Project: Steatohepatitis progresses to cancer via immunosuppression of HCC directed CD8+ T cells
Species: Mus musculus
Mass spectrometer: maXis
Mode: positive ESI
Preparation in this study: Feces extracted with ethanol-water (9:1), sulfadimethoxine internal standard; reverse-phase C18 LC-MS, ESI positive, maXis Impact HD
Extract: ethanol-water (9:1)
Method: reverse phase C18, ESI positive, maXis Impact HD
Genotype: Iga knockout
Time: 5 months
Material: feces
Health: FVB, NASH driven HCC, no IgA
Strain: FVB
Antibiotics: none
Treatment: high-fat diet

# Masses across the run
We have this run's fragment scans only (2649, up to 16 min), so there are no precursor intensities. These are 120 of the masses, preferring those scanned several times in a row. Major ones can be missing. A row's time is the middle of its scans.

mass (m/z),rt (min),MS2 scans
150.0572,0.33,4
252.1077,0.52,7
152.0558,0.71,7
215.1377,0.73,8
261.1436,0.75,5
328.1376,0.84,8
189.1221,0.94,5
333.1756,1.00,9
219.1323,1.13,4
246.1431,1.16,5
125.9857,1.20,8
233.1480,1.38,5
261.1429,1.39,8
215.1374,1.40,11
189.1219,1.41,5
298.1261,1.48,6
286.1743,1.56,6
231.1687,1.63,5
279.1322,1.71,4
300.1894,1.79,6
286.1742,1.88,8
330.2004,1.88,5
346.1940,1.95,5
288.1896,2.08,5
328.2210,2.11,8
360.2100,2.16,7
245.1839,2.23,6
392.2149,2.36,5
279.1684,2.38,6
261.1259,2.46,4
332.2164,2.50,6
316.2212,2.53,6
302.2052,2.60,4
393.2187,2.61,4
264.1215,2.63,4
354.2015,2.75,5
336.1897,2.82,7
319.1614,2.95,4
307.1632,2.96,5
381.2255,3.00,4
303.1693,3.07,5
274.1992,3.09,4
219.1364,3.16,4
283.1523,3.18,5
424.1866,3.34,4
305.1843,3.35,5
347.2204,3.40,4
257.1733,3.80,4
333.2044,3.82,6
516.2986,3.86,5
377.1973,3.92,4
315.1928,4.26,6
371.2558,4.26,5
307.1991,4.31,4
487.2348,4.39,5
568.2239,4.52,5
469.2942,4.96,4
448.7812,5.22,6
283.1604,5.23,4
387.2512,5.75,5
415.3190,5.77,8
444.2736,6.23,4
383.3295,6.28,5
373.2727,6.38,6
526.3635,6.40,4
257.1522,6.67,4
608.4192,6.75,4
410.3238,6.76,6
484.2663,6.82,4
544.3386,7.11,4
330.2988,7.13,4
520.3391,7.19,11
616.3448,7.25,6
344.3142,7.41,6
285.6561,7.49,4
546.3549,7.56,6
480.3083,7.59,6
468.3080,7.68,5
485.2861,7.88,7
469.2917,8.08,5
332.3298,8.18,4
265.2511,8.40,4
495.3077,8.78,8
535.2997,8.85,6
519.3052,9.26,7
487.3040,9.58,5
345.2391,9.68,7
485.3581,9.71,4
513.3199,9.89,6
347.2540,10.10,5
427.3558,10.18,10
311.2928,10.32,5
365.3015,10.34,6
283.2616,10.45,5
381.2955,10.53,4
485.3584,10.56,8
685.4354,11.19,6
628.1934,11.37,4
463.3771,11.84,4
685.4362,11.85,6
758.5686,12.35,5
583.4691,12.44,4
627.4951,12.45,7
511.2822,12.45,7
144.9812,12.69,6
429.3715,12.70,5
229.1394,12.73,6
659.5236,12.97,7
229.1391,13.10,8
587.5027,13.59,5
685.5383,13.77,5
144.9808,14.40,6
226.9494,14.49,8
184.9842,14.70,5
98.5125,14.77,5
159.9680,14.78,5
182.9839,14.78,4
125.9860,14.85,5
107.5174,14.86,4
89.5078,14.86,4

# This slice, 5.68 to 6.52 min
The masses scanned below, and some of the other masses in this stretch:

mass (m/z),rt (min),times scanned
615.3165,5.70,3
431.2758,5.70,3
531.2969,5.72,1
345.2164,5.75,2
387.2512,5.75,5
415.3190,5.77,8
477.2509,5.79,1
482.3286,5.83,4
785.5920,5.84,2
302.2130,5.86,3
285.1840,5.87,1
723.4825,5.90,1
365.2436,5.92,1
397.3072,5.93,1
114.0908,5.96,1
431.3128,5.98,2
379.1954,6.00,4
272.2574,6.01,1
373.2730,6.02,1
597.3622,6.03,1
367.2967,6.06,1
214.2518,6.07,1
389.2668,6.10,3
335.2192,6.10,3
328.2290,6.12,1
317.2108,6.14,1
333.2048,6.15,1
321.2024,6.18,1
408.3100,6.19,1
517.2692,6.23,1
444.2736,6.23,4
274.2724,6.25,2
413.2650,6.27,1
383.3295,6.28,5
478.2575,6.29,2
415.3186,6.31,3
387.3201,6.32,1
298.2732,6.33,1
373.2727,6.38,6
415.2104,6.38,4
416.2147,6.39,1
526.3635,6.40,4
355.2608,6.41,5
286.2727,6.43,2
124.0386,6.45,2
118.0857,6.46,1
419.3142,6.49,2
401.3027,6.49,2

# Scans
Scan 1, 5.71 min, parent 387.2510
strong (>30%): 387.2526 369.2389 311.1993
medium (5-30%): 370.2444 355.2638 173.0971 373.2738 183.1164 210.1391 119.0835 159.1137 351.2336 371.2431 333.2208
Ion formula C24H35O4+; adduct and structure open. Confidence 1.00.
Annotated peaks:
- m/z 387.2526 precursor
- m/z 369.2389 C24H33O3+ (H2O lost)
- m/z 351.2336 C24H31O2+ (2 H2O lost)
- m/z 333.2208 C24H29O+ (3 H2O lost)
- m/z 311.1993 C21H27O2+ (C3H8O2 lost)
- m/z 183.1164 C14H15+
- m/z 173.0971 C12H13O+
- m/z 119.0835 C9H11+

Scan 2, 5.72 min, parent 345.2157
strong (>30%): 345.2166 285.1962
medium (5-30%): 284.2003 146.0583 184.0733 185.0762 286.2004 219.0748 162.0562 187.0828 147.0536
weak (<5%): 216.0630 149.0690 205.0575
Level 4: C20H28N2O3 | [M+H]+.
Annotated peaks:
- m/z 345.2166 precursor
- m/z 285.1962 C18H25N2O+ (C2H4O2 lost)
- m/z 284.2003 C19H26NO+ (CH3NO2 lost)
- m/z 219.0748 C11H11N2O3+
- m/z 216.0630 C12H10NO3+
- m/z 205.0575 C10H9N2O3+
- m/z 162.0562 C9H8NO2+
- m/z 149.0690 C8H9N2O+
- m/z 147.0536 C8H7N2O+
- m/z 146.0583 C9H8NO+

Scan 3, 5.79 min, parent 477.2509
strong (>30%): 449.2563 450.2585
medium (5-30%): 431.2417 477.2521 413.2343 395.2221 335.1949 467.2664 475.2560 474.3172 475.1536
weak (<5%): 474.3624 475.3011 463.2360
Mass differences fit CO to 449.2563, CH2O2 + H2O to 413.2343. Formula: undetermined. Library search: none.

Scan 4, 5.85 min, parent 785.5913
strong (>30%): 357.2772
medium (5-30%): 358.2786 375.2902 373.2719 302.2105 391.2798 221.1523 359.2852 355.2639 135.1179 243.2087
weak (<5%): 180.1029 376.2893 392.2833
Ion formula C48H81O8+; adduct and structure open. Confidence 0.95.
Annotated peaks:
- m/z 391.2798 C24H39O4+
- m/z 375.2902 C24H39O3+
- m/z 373.2719 C24H37O3+
- m/z 357.2772 C24H37O2+
- m/z 355.2639 C24H35O2+
- m/z 243.2087 C18H27+
- m/z 221.1523 C14H21O2+
- m/z 135.1179 C10H15+

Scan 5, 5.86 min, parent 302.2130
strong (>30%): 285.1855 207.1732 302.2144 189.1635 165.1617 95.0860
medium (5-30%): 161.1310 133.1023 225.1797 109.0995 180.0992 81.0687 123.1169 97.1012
Ion formula C16H32NO2S+; adduct and structure open. Confidence 0.97.
Annotated peaks:
- m/z 302.2144 precursor
- m/z 285.1855 C16H29O2S+ (NH3 lost)
- m/z 207.1732 C14H23O+
- m/z 189.1635 C14H21+
- m/z 165.1617 C12H21+
- m/z 161.1310 C12H17+
- m/z 123.1169 C9H15+
- m/z 109.0995 C8H13+
- m/z 97.1012 C7H13+
- m/z 95.0860 C7H11+
- m/z 81.0687 C6H9+

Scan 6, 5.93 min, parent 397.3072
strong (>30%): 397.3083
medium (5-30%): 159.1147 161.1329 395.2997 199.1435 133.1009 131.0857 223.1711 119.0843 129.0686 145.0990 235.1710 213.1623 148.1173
Tentative composition C27H41O2+.

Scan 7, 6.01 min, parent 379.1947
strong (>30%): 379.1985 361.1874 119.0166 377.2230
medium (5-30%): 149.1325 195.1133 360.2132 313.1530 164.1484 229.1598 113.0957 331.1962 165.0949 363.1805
Mass differences fit H2O to 361.1874. By mass alone: 149.1325 C11H17+. Formula: undetermined. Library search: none.

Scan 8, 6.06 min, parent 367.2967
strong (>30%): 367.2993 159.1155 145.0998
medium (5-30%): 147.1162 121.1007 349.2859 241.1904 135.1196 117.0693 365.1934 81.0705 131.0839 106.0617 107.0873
Mass differences fit H2O to 349.2859. By mass alone: 81.0705 C6H9+. Candidate ion formulas, none certain: C21H39N2O3+ 0.13. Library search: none.

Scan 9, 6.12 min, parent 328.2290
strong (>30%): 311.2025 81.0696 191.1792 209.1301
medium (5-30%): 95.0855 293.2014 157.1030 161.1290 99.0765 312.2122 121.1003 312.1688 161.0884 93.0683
Tentative composition C18H34NO2S+. This scan alone may not settle the call. Confidence 0.67.
Annotated peaks:
- m/z 311.2025 C18H31O2S+ (NH3 lost)
- m/z 191.1792 C14H23+
- m/z 157.1030 C9H17S+
- m/z 121.1003 C9H13+
- m/z 95.0855 C7H11+
- m/z 93.0683 C7H9+
- m/z 81.0696 C6H9+

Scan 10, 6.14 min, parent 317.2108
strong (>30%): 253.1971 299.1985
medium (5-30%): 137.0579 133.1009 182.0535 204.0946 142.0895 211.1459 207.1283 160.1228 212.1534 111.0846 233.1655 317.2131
Tentative composition C20H29O3+.

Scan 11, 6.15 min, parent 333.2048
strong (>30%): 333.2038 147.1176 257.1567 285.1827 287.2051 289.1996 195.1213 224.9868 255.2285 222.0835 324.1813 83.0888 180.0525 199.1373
Tentative composition C20H29O4+. Some main peaks are unassigned, so the spectrum may be mixed.

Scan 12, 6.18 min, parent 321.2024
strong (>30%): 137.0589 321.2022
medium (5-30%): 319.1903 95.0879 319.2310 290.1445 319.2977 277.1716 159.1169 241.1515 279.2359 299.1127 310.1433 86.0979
By mass alone: 86.0979 C5H12N+. Formula: undetermined. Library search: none.

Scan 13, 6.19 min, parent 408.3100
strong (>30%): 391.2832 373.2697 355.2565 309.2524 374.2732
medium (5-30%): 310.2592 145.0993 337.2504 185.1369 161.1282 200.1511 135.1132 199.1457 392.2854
C24H42NO4+; most likely C24H38O4 as [M+NH4]+. No structure assigned. This scan alone may not settle the call. Confidence 0.83.
Annotated peaks:
- m/z 391.2832 C24H39O4+ (NH3 lost)
- m/z 373.2697 C24H37O3+ (H2O + NH3 lost)
- m/z 337.2504 C24H33O+
- m/z 199.1457 C15H19+
- m/z 145.0993 C11H13+
Possible structures for C24H38O4 [M+NH4]+ (probability):
- 3a,7k-chenodeoxy-cholic-acid, CC(CCC(=O)O)C1CCC2C3C(=O)CC4CC(O)CCC4(C)C3CCC12C: 0.06
- 3beta-Hydroxy-11-oxo-5beta-cholan-24-oic Acid, CC(CCC(=O)O)C1CCC2C3CCC4CC(O)CCC4(C)C3C(=O)CC12C: 0.05
- 12-Ketolithocholic acid, CC(CCC(=O)O)C1CCC2C3CCC4CC(O)CCC4(C)C3CC(=O)C12C: 0.04
- other: 0.85

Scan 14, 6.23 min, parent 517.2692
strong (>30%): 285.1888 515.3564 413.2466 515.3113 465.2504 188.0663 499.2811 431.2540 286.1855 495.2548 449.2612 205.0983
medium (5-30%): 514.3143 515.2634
Formula: undetermined. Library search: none.

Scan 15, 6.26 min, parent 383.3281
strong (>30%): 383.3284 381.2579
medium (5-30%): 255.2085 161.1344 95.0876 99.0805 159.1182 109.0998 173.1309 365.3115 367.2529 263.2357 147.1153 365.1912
Tentative composition C27H43O+. This scan alone may not settle the call.

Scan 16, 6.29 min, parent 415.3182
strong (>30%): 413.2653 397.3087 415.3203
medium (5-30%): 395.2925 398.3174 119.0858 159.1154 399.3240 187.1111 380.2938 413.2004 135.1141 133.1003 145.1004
Tentative composition C27H43O3+.

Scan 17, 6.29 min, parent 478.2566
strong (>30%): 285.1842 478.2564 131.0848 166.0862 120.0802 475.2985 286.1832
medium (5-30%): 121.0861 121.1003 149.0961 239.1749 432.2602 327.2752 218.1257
Tentative composition C29H36NO5+. This scan alone may not settle the call. Confidence 0.75.
Annotated peaks:
- m/z 478.2564 precursor
- m/z 285.1842 C19H25O2+
- m/z 166.0862 C9H12NO2+
- m/z 149.0961 C10H13O+
- m/z 131.0848 C10H11+
- m/z 121.1003 C9H13+
- m/z 121.0861 C5H13O3+
- m/z 120.0802 C8H10N+

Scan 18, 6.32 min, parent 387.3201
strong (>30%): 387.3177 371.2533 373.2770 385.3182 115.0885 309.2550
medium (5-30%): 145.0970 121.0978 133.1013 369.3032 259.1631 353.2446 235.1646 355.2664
Tentative composition C21H43N2O4+. This scan alone may not settle the call.

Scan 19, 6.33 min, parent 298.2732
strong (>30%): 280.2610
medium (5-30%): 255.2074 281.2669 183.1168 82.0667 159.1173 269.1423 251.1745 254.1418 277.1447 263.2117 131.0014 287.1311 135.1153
Ion formula C18H36NO2+; adduct and structure open. Some main peaks are unassigned, so the spectrum may be mixed.

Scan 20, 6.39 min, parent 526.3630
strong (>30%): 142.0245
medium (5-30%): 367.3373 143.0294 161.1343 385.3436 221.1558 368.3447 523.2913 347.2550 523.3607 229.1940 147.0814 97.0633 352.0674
Mass differences fit C2H8NO4P to 385.3436. Formula: undetermined. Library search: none.

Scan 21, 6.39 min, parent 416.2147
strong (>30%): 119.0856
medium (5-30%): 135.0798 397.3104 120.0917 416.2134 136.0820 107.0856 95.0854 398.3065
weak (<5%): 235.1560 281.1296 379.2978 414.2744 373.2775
Tentative composition C24H31O6+. The selected precursor is its M+1 isotope peak. Confidence 0.55.

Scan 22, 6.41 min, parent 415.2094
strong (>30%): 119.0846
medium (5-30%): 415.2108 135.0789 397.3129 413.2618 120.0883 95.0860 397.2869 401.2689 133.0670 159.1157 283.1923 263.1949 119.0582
C24H31O6+; most likely C24H30O6 as [M+H]+. No structure assigned. Confidence 0.83.
Annotated peaks:
- m/z 415.2108 precursor
- m/z 283.1923 C16H27O4+
- m/z 159.1157 C12H15+
- m/z 135.0789 C9H11O+
- m/z 119.0846 C9H11+
- m/z 95.0860 C7H11+

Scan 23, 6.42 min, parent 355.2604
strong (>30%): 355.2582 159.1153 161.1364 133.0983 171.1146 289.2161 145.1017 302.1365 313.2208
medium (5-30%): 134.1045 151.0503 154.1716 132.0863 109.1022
Tentative composition C24H35O2+. Some main peaks are unassigned, so the spectrum may be mixed.

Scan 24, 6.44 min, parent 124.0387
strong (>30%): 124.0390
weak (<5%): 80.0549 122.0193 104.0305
Tentative composition C6H6NO2+.

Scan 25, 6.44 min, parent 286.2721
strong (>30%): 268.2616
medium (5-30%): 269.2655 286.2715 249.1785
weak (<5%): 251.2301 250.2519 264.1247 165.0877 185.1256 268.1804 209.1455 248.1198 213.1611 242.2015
C17H36NO2+; most likely C17H35NO2 as [M+H]+. No structure assigned. This scan alone may not settle the call. Confidence 0.79.
Annotated peaks:
- m/z 286.2715 precursor
- m/z 268.2616 C17H34NO+ (H2O lost)

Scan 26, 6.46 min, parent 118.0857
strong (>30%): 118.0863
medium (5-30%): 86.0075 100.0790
Tentative composition C5H12NO2+. This scan alone may not settle the call.

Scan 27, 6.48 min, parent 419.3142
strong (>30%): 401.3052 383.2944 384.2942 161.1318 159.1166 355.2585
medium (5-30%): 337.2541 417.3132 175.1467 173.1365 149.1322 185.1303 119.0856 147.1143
C26H43O4+; most likely C26H42O4 as [M+H]+. No structure assigned. Confidence 0.87. Class: Steroids and steroid derivatives.
Annotated peaks:
- m/z 401.3052 C26H41O3+ (H2O lost)
- m/z 383.2944 C26H39O2+ (2 H2O lost)
- m/z 355.2585 C24H35O2+
- m/z 337.2541 C24H33O+
- m/z 185.1303 C14H17+
- m/z 175.1467 C13H19+
- m/z 161.1318 C12H17+
- m/z 159.1166 C12H15+
- m/z 149.1322 C11H17+
- m/z 147.1143 C11H15+
- m/z 119.0856 C9H11+

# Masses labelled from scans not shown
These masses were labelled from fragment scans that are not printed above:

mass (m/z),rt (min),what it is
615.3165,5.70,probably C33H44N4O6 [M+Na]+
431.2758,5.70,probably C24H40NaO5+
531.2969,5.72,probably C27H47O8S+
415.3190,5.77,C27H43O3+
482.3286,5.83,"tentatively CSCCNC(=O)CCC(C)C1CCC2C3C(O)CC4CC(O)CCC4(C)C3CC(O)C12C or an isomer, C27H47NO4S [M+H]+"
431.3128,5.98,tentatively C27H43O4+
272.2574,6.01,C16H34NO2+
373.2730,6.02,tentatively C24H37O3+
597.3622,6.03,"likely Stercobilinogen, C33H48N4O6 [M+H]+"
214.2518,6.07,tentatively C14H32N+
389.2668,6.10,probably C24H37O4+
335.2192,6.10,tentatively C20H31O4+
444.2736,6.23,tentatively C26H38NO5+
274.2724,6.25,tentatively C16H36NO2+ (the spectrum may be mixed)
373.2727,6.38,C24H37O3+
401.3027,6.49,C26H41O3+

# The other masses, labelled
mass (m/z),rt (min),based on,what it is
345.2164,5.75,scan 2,probably C20H28N2O3 [M+H]+
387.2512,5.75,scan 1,C24H35O4+
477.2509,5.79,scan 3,unknown
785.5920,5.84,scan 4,C48H81O8+
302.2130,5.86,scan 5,C16H32NO2S+
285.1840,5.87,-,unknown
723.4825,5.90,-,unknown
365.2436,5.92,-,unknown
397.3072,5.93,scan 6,tentatively C27H41O2+
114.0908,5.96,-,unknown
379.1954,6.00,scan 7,unknown
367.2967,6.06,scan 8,unknown
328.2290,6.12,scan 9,tentatively C18H34NO2S+
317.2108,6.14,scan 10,tentatively C20H29O3+
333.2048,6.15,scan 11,tentatively C20H29O4+ (the spectrum may be mixed)
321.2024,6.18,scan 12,unknown
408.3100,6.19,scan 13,probably C24H38O4 [M+NH4]+
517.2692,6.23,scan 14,unknown
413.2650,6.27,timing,probably [M+Na]+ of the molecule that gives 408.3100 (C24H38O4)
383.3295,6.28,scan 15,tentatively C27H43O+
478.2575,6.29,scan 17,tentatively C29H36NO5+
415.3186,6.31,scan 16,tentatively C27H43O3+
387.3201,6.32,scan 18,tentatively C21H43N2O4+
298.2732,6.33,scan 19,probably C18H36NO2+ (the spectrum may be mixed)
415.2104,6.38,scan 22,probably C24H30O6 [M+H]+
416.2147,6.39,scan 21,perhaps an isotope peak of C24H31O6+
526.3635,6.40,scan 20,unknown
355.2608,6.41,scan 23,tentatively C24H35O2+ (the spectrum may be mixed)
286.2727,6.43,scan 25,probably C17H35NO2 [M+H]+
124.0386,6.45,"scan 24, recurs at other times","tentatively C6H6NO2+ (perhaps background, or a peak's tail)"
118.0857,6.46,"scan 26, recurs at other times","tentatively C5H12NO2+ (perhaps background, or a peak's tail)"
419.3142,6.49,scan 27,probably C26H42O4 [M+H]+

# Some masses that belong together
- At 6.19 min, 2 masses probably come from one molecule, C24H38O4: 408.3100 [M+NH4]+ and 413.2650 [M+Na]+.